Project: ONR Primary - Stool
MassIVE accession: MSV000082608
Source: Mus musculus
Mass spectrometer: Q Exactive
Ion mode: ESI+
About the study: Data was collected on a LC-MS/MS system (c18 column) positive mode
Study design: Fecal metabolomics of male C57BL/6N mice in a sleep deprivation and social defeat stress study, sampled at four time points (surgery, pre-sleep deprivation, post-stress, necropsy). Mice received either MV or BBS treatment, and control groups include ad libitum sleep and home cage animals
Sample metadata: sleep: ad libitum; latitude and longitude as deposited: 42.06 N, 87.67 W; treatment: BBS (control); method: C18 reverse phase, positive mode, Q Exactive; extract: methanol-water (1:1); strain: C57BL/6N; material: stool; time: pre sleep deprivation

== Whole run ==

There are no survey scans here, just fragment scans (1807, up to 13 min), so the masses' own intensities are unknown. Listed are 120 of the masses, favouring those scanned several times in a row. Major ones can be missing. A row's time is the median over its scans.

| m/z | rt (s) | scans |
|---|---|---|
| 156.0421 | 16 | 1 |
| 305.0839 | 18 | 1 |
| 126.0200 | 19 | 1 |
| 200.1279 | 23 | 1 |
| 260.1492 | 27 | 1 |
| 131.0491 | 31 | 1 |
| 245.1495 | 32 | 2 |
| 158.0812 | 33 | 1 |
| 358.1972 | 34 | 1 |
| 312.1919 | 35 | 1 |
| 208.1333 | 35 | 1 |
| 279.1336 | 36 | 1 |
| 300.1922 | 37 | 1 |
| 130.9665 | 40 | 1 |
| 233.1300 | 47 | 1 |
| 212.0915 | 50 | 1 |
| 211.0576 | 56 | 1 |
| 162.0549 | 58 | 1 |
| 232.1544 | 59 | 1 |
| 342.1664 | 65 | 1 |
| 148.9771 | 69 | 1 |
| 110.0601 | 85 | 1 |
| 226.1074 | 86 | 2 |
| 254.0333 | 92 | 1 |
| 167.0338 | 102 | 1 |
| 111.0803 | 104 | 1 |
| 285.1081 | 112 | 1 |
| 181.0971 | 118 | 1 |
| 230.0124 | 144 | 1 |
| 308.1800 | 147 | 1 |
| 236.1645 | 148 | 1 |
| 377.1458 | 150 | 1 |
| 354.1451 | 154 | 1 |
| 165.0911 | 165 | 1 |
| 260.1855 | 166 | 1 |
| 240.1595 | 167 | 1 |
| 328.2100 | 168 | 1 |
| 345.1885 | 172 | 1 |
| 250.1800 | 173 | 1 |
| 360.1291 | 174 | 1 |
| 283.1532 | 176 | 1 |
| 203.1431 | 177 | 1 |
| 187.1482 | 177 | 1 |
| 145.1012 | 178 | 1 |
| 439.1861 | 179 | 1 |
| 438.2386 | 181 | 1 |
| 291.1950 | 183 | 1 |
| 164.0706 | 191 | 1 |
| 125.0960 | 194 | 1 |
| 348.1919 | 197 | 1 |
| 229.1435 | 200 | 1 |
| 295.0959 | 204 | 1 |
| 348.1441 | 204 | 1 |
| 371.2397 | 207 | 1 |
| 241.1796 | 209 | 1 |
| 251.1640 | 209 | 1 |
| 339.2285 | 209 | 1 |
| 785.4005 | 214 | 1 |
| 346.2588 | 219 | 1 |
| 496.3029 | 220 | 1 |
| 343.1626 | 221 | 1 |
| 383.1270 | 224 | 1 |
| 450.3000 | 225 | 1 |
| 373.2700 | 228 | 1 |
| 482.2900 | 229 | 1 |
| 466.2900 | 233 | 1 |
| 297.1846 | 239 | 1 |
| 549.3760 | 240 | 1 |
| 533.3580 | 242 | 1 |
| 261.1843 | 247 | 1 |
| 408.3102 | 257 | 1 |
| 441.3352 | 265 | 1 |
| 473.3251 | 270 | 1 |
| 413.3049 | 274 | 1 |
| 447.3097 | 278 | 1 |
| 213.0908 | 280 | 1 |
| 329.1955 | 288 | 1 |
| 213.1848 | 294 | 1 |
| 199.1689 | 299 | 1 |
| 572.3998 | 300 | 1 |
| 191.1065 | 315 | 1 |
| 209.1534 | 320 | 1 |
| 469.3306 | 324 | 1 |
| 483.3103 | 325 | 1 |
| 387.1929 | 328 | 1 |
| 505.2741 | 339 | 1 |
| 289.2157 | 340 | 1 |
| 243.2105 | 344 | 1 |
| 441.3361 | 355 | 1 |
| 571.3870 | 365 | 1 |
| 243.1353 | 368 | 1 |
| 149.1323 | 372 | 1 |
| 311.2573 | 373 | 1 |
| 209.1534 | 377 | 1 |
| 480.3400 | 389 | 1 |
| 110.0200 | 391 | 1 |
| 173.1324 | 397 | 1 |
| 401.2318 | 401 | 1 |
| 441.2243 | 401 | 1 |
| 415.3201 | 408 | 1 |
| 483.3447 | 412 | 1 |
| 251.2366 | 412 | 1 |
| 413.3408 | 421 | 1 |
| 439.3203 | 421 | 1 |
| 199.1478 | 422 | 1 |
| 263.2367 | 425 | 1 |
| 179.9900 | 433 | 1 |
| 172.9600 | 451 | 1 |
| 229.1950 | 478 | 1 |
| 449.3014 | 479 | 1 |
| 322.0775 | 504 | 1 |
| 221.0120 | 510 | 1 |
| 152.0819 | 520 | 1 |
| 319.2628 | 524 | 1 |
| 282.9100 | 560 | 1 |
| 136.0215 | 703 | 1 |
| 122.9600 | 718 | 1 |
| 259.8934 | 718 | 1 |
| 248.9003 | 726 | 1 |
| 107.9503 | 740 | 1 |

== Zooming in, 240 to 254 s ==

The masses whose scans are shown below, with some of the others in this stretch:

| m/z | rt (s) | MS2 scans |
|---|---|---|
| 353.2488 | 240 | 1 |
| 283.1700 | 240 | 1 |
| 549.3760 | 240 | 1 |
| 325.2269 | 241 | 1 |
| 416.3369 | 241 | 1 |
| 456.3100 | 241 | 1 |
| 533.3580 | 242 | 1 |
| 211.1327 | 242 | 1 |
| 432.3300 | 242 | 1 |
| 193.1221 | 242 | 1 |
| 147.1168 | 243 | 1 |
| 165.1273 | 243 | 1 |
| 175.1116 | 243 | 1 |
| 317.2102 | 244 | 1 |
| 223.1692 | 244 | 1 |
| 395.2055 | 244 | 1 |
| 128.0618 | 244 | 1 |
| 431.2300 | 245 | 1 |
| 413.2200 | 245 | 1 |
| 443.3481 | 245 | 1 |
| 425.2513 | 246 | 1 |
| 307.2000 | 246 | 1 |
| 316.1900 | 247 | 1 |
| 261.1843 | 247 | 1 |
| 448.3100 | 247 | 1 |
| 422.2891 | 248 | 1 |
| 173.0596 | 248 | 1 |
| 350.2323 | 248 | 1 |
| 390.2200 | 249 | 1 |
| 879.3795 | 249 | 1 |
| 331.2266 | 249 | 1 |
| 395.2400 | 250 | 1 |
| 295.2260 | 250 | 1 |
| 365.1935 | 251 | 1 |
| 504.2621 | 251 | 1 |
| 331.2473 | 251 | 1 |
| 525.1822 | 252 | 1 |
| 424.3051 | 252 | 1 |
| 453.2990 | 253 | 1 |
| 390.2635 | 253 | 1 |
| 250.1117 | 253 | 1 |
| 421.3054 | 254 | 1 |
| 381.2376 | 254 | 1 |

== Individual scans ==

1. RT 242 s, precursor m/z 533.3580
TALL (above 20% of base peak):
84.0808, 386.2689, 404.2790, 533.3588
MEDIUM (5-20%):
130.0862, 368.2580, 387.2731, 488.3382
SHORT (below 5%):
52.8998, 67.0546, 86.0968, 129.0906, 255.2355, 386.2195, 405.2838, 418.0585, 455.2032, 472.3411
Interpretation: Best ion formula, uncertain: C30H49N2O6+.
Peaks:
84.0808: C5H10N+
86.0968: C5H12N+
130.0862: C6H12NO2+
368.2580: C24H34NO2+
386.2689: C24H36NO3+
404.2790: C24H38NO4+
488.3382: C29H46NO5+
533.3588: C30H49N2O6+ precursor

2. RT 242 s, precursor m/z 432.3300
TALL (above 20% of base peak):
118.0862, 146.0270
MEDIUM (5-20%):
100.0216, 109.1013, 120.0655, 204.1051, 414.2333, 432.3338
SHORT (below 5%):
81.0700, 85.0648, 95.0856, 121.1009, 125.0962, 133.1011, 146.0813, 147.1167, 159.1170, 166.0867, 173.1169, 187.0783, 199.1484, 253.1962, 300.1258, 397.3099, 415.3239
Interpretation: Low-mass fragments fit 120.0655 C4H10NO3+, 118.0862 C5H12NO2+, 109.1013 C8H13+. No confident formula. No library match.

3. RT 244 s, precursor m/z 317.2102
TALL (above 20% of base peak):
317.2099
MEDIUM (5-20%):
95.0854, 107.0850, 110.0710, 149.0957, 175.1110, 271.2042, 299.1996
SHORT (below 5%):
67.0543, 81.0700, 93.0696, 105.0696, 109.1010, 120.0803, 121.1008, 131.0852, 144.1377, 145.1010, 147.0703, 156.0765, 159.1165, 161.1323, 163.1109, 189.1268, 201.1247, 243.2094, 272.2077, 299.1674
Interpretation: Mass differences fit H2O to 299.1996, CH2O2 to 271.2042, C2H2O3 to 243.2094. Low-mass fragments fit 161.1323 C12H17+, 159.1165 C12H15+, 145.1010 C11H13+, 131.0852 C10H11+, 121.1008 C9H13+, 110.0710 C5H8N3+, 109.1010 C8H13+, 107.0850 C8H11+, 105.0696 C8H9+, 95.0854 C7H11+, 93.0696 C7H9+, 81.0700 C6H9+, 67.0543 C5H7+. Often a marker: 110.0710 (histidine immonium); isomers are possible. No confident formula. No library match.

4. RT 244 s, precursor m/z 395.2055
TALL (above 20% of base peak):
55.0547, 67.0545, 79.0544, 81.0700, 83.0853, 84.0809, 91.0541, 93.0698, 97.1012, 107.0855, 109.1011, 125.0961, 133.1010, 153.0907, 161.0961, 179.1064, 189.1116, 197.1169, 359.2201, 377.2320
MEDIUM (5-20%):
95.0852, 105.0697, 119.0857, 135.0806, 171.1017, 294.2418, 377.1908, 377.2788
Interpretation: Low-mass fragments fit 171.1017 C9H15O3+, 135.0806 C9H11O+, 133.1010 C10H13+, 125.0961 C8H13O+, 119.0857 C9H11+, 109.1011 C8H13+, 107.0855 C8H11+, 105.0697 C8H9+, 97.1012 C7H13+, 95.0852 C7H11+, 93.0698 C7H9+, 91.0541 C7H7+, 84.0809 C5H10N+, 83.0853 C6H11+, 81.0700 C6H9+, 79.0544 C6H7+, 67.0545 C5H7+, 55.0547 C4H7+. Often a marker: 91.0541 (benzyl or tropylium), 84.0809 (lysine or pipecolate immonium); isomers are possible. No confident formula. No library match.

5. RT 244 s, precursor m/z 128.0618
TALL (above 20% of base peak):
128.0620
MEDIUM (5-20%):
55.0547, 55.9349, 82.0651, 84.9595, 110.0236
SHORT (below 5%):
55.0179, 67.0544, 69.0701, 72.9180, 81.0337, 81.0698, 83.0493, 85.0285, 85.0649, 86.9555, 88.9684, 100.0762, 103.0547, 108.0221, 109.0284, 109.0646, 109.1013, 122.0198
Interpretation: Likely inorganic or metal-containing ion. This scan alone may not settle the call.

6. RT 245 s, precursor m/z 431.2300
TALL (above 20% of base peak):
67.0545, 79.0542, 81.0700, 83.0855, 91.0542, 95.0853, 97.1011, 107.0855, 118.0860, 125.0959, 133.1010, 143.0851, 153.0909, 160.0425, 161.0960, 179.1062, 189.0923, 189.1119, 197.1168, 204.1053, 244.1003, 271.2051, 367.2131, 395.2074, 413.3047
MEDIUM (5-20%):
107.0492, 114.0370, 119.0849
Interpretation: Mass differences fit CH2O2 + H2O to 367.2131. Low-mass fragments fit 143.0851 C11H11+, 133.1010 C10H13+, 125.0959 C8H13O+, 119.0849 C9H11+, 118.0860 C5H12NO2+, 107.0855 C8H11+, 107.0492 C7H7O+, 97.1011 C7H13+, 95.0853 C7H11+, 91.0542 C7H7+, 83.0855 C6H11+, 81.0700 C6H9+, 79.0542 C6H7+, 67.0545 C5H7+. Often a marker: 91.0542 (benzyl or tropylium); isomers are possible. No confident formula. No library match.

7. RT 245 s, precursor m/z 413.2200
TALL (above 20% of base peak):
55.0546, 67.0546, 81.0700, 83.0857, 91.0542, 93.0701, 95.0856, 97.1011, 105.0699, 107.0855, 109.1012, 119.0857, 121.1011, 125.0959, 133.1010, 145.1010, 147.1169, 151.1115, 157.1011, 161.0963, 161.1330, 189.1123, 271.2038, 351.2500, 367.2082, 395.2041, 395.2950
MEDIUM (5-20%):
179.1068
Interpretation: Low-mass fragments fit 161.1330 C12H17+, 157.1011 C12H13+, 147.1169 C11H15+, 145.1010 C11H13+, 133.1010 C10H13+, 125.0959 C8H13O+, 121.1011 C9H13+, 119.0857 C9H11+, 109.1012 C8H13+, 107.0855 C8H11+, 105.0699 C8H9+, 97.1011 C7H13+, 95.0856 C7H11+, 93.0701 C7H9+, 91.0542 C7H7+, 83.0857 C6H11+, 81.0700 C6H9+, 67.0546 C5H7+, 55.0546 C4H7+. Often a marker: 91.0542 (benzyl or tropylium); isomers are possible. No confident formula. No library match.

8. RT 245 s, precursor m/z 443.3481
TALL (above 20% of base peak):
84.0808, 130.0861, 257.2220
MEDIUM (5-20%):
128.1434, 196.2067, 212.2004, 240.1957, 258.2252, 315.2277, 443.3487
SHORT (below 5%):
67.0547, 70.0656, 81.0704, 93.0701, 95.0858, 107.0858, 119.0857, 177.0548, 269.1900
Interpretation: Best ion formula, uncertain: C24H47N2O5+. This scan alone may not settle the call.
Peaks:
84.0808: C5H10N+
95.0858: C7H11+
128.1434: C8H18N+
130.0861: C6H12NO2+
196.2067: C13H26N+
212.2004: C13H26NO+
240.1957: C14H26NO2+
257.2220: C14H29N2O2+
315.2277: C16H31N2O4+
443.3487: C24H47N2O5+ precursor

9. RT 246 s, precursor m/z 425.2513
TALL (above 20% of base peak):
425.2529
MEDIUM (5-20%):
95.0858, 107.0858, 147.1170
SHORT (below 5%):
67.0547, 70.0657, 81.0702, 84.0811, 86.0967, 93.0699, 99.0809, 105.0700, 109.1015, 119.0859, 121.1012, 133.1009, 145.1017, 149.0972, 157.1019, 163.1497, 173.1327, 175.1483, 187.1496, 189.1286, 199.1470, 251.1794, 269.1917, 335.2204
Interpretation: Low-mass fragments fit 173.1327 C13H17+, 157.1019 C12H13+, 147.1170 C11H15+, 145.1017 C11H13+, 133.1009 C10H13+, 121.1012 C9H13+, 119.0859 C9H11+, 109.1015 C8H13+, 107.0858 C8H11+, 105.0700 C8H9+, 99.0809 C6H11O+, 95.0858 C7H11+, 93.0699 C7H9+, 86.0967 C5H12N+, 84.0811 C5H10N+, 81.0702 C6H9+, 70.0657 C4H8N+, 67.0547 C5H7+. Often a marker: 86.0967 (leucine or isoleucine immonium), 84.0811 (lysine or pipecolate immonium), 70.0657 (proline immonium); isomers are possible. No confident formula. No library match.

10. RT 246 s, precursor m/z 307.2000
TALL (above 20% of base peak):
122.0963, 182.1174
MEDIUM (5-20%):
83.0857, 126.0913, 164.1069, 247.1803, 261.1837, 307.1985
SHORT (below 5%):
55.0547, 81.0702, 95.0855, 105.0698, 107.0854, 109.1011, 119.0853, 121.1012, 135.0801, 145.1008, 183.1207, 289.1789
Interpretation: Mass differences fit C2H4O2 to 247.1803. Low-mass fragments fit 164.1069 C10H14NO+, 126.0913 C7H12NO+, 122.0963 C8H12N+, 83.0857 C6H11+. Tentative formulas, best first: C17H27N2O3+, score 0.16. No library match.

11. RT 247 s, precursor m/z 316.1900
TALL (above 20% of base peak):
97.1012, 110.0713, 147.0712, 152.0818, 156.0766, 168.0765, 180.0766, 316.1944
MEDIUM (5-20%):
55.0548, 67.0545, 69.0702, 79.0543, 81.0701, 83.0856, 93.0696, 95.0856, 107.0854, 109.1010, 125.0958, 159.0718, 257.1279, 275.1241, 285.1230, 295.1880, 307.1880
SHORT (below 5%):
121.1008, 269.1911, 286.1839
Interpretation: Best ion formula, uncertain: C19H26NO3+. The call may need more than this one scan.

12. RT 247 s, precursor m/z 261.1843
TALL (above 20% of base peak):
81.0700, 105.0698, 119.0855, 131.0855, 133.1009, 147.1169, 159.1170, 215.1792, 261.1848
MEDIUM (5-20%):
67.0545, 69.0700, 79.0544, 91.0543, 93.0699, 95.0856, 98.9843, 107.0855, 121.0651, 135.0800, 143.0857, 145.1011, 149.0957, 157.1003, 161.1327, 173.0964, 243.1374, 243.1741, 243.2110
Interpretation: Mass differences fit H2O to 243.1741, CH2O2 to 215.1792. Low-mass fragments fit 161.1327 C12H17+, 159.1170 C12H15+, 147.1169 C11H15+, 145.1011 C11H13+, 143.0857 C11H11+, 133.1009 C10H13+, 131.0855 C10H11+, 121.0651 C8H9O+, 119.0855 C9H11+, 107.0855 C8H11+, 105.0698 C8H9+, 95.0856 C7H11+, 93.0699 C7H9+, 91.0543 C7H7+, 81.0700 C6H9+, 79.0544 C6H7+, 69.0700 C5H9+, 67.0545 C5H7+. Often a marker: 91.0543 (benzyl or tropylium); isomers are possible. No confident formula. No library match.

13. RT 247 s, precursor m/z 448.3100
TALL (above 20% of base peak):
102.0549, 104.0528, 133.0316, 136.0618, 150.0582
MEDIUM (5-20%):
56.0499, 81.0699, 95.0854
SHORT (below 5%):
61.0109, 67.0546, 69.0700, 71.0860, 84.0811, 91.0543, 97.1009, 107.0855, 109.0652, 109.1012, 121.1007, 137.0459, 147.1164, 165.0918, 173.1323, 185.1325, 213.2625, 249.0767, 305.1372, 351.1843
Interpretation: Low-mass fragments fit 136.0618 C5H6N5+, 102.0549 C4H8NO2+, 95.0854 C7H11+, 81.0699 C6H9+, 56.0499 C3H6N+. Often a marker: 136.0618 (protonated adenine); isomers are possible. No confident formula. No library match.

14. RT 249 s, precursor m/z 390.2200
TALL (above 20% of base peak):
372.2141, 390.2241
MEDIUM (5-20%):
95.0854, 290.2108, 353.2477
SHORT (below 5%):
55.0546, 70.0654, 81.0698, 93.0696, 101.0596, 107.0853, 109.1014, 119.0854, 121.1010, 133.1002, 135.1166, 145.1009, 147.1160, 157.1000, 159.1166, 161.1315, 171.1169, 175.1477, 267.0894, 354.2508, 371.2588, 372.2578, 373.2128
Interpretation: Low-mass fragments fit 159.1166 C12H15+, 147.1160 C11H15+, 121.1010 C9H13+, 119.0854 C9H11+, 107.0853 C8H11+, 95.0854 C7H11+, 81.0698 C6H9+, 55.0546 C4H7+. No confident formula. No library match.

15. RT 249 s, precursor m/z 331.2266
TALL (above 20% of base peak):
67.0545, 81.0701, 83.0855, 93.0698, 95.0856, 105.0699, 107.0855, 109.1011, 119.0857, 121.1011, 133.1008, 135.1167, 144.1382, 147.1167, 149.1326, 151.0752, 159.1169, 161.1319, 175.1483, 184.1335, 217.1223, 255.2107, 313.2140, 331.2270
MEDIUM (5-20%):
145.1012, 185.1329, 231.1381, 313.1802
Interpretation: Low-mass fragments fit 161.1319 C12H17+, 159.1169 C12H15+, 149.1326 C11H17+, 147.1167 C11H15+, 145.1012 C11H13+, 144.1382 C8H18NO+, 135.1167 C10H15+, 133.1008 C10H13+, 121.1011 C9H13+, 119.0857 C9H11+, 109.1011 C8H13+, 107.0855 C8H11+, 105.0699 C8H9+, 95.0856 C7H11+, 93.0698 C7H9+, 83.0855 C6H11+, 81.0701 C6H9+, 67.0545 C5H7+. No confident formula. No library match.

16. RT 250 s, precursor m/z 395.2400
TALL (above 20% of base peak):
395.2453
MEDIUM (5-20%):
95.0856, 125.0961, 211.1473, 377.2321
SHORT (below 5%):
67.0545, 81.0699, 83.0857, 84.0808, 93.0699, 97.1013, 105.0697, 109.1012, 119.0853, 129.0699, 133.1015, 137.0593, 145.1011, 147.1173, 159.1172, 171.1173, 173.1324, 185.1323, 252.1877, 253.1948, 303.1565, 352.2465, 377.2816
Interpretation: Low-mass fragments fit 173.1324 C13H17+, 171.1173 C13H15+, 159.1172 C12H15+, 147.1173 C11H15+, 145.1011 C11H13+, 133.1015 C10H13+, 129.0699 C10H9+, 125.0961 C8H13O+, 119.0853 C9H11+, 109.1012 C8H13+, 105.0697 C8H9+, 97.1013 C7H13+, 95.0856 C7H11+, 93.0699 C7H9+, 84.0808 C5H10N+, 83.0857 C6H11+, 81.0699 C6H9+, 67.0545 C5H7+. Often a marker: 84.0808 (lysine or pipecolate immonium); isomers are possible. No confident formula. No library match.

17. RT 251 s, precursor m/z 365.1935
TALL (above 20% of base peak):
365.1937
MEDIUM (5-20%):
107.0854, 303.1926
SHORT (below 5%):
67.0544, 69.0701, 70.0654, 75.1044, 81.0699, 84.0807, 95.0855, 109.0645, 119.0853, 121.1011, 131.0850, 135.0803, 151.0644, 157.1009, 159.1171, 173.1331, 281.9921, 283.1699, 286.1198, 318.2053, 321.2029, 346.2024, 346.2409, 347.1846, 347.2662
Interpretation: Mass differences fit CO2 to 321.2029. Low-mass fragments fit 173.1331 C13H17+, 159.1171 C12H15+, 157.1009 C12H13+, 135.0803 C9H11O+, 131.0850 C10H11+, 121.1011 C9H13+, 119.0853 C9H11+, 107.0854 C8H11+, 95.0855 C7H11+, 84.0807 C5H10N+, 81.0699 C6H9+, 70.0654 C4H8N+, 69.0701 C5H9+, 67.0544 C5H7+. Often a marker: 84.0807 (lysine or pipecolate immonium), 70.0654 (proline immonium); isomers are possible. No confident formula. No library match.

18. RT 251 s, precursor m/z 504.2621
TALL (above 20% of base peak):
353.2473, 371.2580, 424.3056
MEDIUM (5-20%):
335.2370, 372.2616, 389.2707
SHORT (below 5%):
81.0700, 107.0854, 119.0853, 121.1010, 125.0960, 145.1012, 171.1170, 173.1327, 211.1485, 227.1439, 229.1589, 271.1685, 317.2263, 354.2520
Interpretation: Best ion formula, uncertain: C24H42NO8S+.

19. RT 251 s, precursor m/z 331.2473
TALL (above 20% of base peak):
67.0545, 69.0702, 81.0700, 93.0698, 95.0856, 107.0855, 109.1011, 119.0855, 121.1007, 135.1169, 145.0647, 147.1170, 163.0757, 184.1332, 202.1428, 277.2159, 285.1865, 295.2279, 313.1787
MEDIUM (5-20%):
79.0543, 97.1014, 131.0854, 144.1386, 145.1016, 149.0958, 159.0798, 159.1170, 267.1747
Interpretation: Best ion formula, uncertain: C18H35O5+.
Peaks:
67.0545: C5H7+
69.0702: C5H9+
79.0543: C6H7+
81.0700: C6H9+
93.0698: C7H9+
95.0856: C7H11+
97.1014: C7H13+
107.0855: C8H11+
109.1011: C8H13+
119.0855: C9H11+
121.1007: C9H13+
131.0854: C10H11+
135.1169: C10H15+
145.0647: C10H9O+
145.1016: C11H13+
147.1170: C11H15+
149.0958: C10H13O+
159.0798: C11H11O+
159.1170: C12H15+
163.0757: C10H11O2+
277.2159: C18H29O2+
295.2279: C18H31O3+

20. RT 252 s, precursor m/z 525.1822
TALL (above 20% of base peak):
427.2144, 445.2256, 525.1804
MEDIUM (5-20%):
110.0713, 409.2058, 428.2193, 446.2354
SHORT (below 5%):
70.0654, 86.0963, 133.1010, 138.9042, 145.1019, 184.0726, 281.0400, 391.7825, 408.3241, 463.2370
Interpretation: Mass differences fit SO3 to 445.2256. Low-mass fragments fit 110.0713 C5H8N3+. No confident formula. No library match.

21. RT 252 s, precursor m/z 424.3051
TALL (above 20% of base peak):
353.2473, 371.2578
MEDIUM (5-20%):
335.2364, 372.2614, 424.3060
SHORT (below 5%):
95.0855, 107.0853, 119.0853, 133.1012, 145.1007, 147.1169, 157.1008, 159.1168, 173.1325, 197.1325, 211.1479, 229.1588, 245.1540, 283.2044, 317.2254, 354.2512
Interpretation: Likely 3-Dehydrocholic acid, CC(CCC(=O)O)C1CCC2C3C(O)CC4CC(=O)CCC4(C)C3CC(O)C12C or a close isomer (C24H38O5, [M+NH4]+).
Peaks:
335.2364: C24H31O+
353.2473: C24H33O2+
371.2578: C24H35O3+
424.3060: C24H42NO5+ precursor
Ranked candidates for C24H38O5 [M+NH4]+:
3-Dehydrocholic acid, CC(CCC(=O)O)C1CCC2C3C(O)CC4CC(=O)CCC4(C)C3CC(O)C12C 0.39
other 0.61

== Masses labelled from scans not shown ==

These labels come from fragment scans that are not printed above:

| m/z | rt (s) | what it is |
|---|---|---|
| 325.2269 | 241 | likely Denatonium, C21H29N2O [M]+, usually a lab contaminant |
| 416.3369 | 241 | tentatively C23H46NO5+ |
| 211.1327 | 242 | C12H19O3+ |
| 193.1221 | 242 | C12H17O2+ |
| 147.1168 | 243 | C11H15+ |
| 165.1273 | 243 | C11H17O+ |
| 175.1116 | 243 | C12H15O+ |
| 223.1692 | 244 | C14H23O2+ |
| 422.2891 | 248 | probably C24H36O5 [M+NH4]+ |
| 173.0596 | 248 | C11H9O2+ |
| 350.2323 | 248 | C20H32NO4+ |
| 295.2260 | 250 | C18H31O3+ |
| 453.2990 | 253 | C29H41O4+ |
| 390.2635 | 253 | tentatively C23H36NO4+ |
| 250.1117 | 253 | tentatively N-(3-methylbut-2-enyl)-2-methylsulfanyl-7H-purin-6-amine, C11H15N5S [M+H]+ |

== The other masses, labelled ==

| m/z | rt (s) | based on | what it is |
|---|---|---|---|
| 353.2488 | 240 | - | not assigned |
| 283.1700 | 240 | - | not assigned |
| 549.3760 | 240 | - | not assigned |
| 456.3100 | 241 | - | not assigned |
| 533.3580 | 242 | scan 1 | tentatively C30H49N2O6+ |
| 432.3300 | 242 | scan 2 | not assigned |
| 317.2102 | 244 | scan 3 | not assigned |
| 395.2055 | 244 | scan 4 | not assigned |
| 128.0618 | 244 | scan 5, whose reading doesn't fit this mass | not assigned |
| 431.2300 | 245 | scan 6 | not assigned |
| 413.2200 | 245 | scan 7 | not assigned |
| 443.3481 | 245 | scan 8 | tentatively C24H47N2O5+ |
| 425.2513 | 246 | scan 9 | not assigned |
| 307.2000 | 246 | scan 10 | not assigned |
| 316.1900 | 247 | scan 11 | tentatively C19H26NO3+ |
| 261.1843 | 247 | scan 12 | not assigned |
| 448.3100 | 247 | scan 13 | not assigned |
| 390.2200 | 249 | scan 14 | not assigned |
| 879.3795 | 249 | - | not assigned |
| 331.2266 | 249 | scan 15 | not assigned |
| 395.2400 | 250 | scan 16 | not assigned |
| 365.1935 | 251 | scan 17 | not assigned |
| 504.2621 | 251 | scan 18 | tentatively C24H42NO8S+ |
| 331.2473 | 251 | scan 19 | tentatively C18H35O5+ |
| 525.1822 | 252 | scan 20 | not assigned |
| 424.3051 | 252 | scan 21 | likely 3-Dehydrocholic acid or an isomer, C24H38O5 [M+NH4]+ |
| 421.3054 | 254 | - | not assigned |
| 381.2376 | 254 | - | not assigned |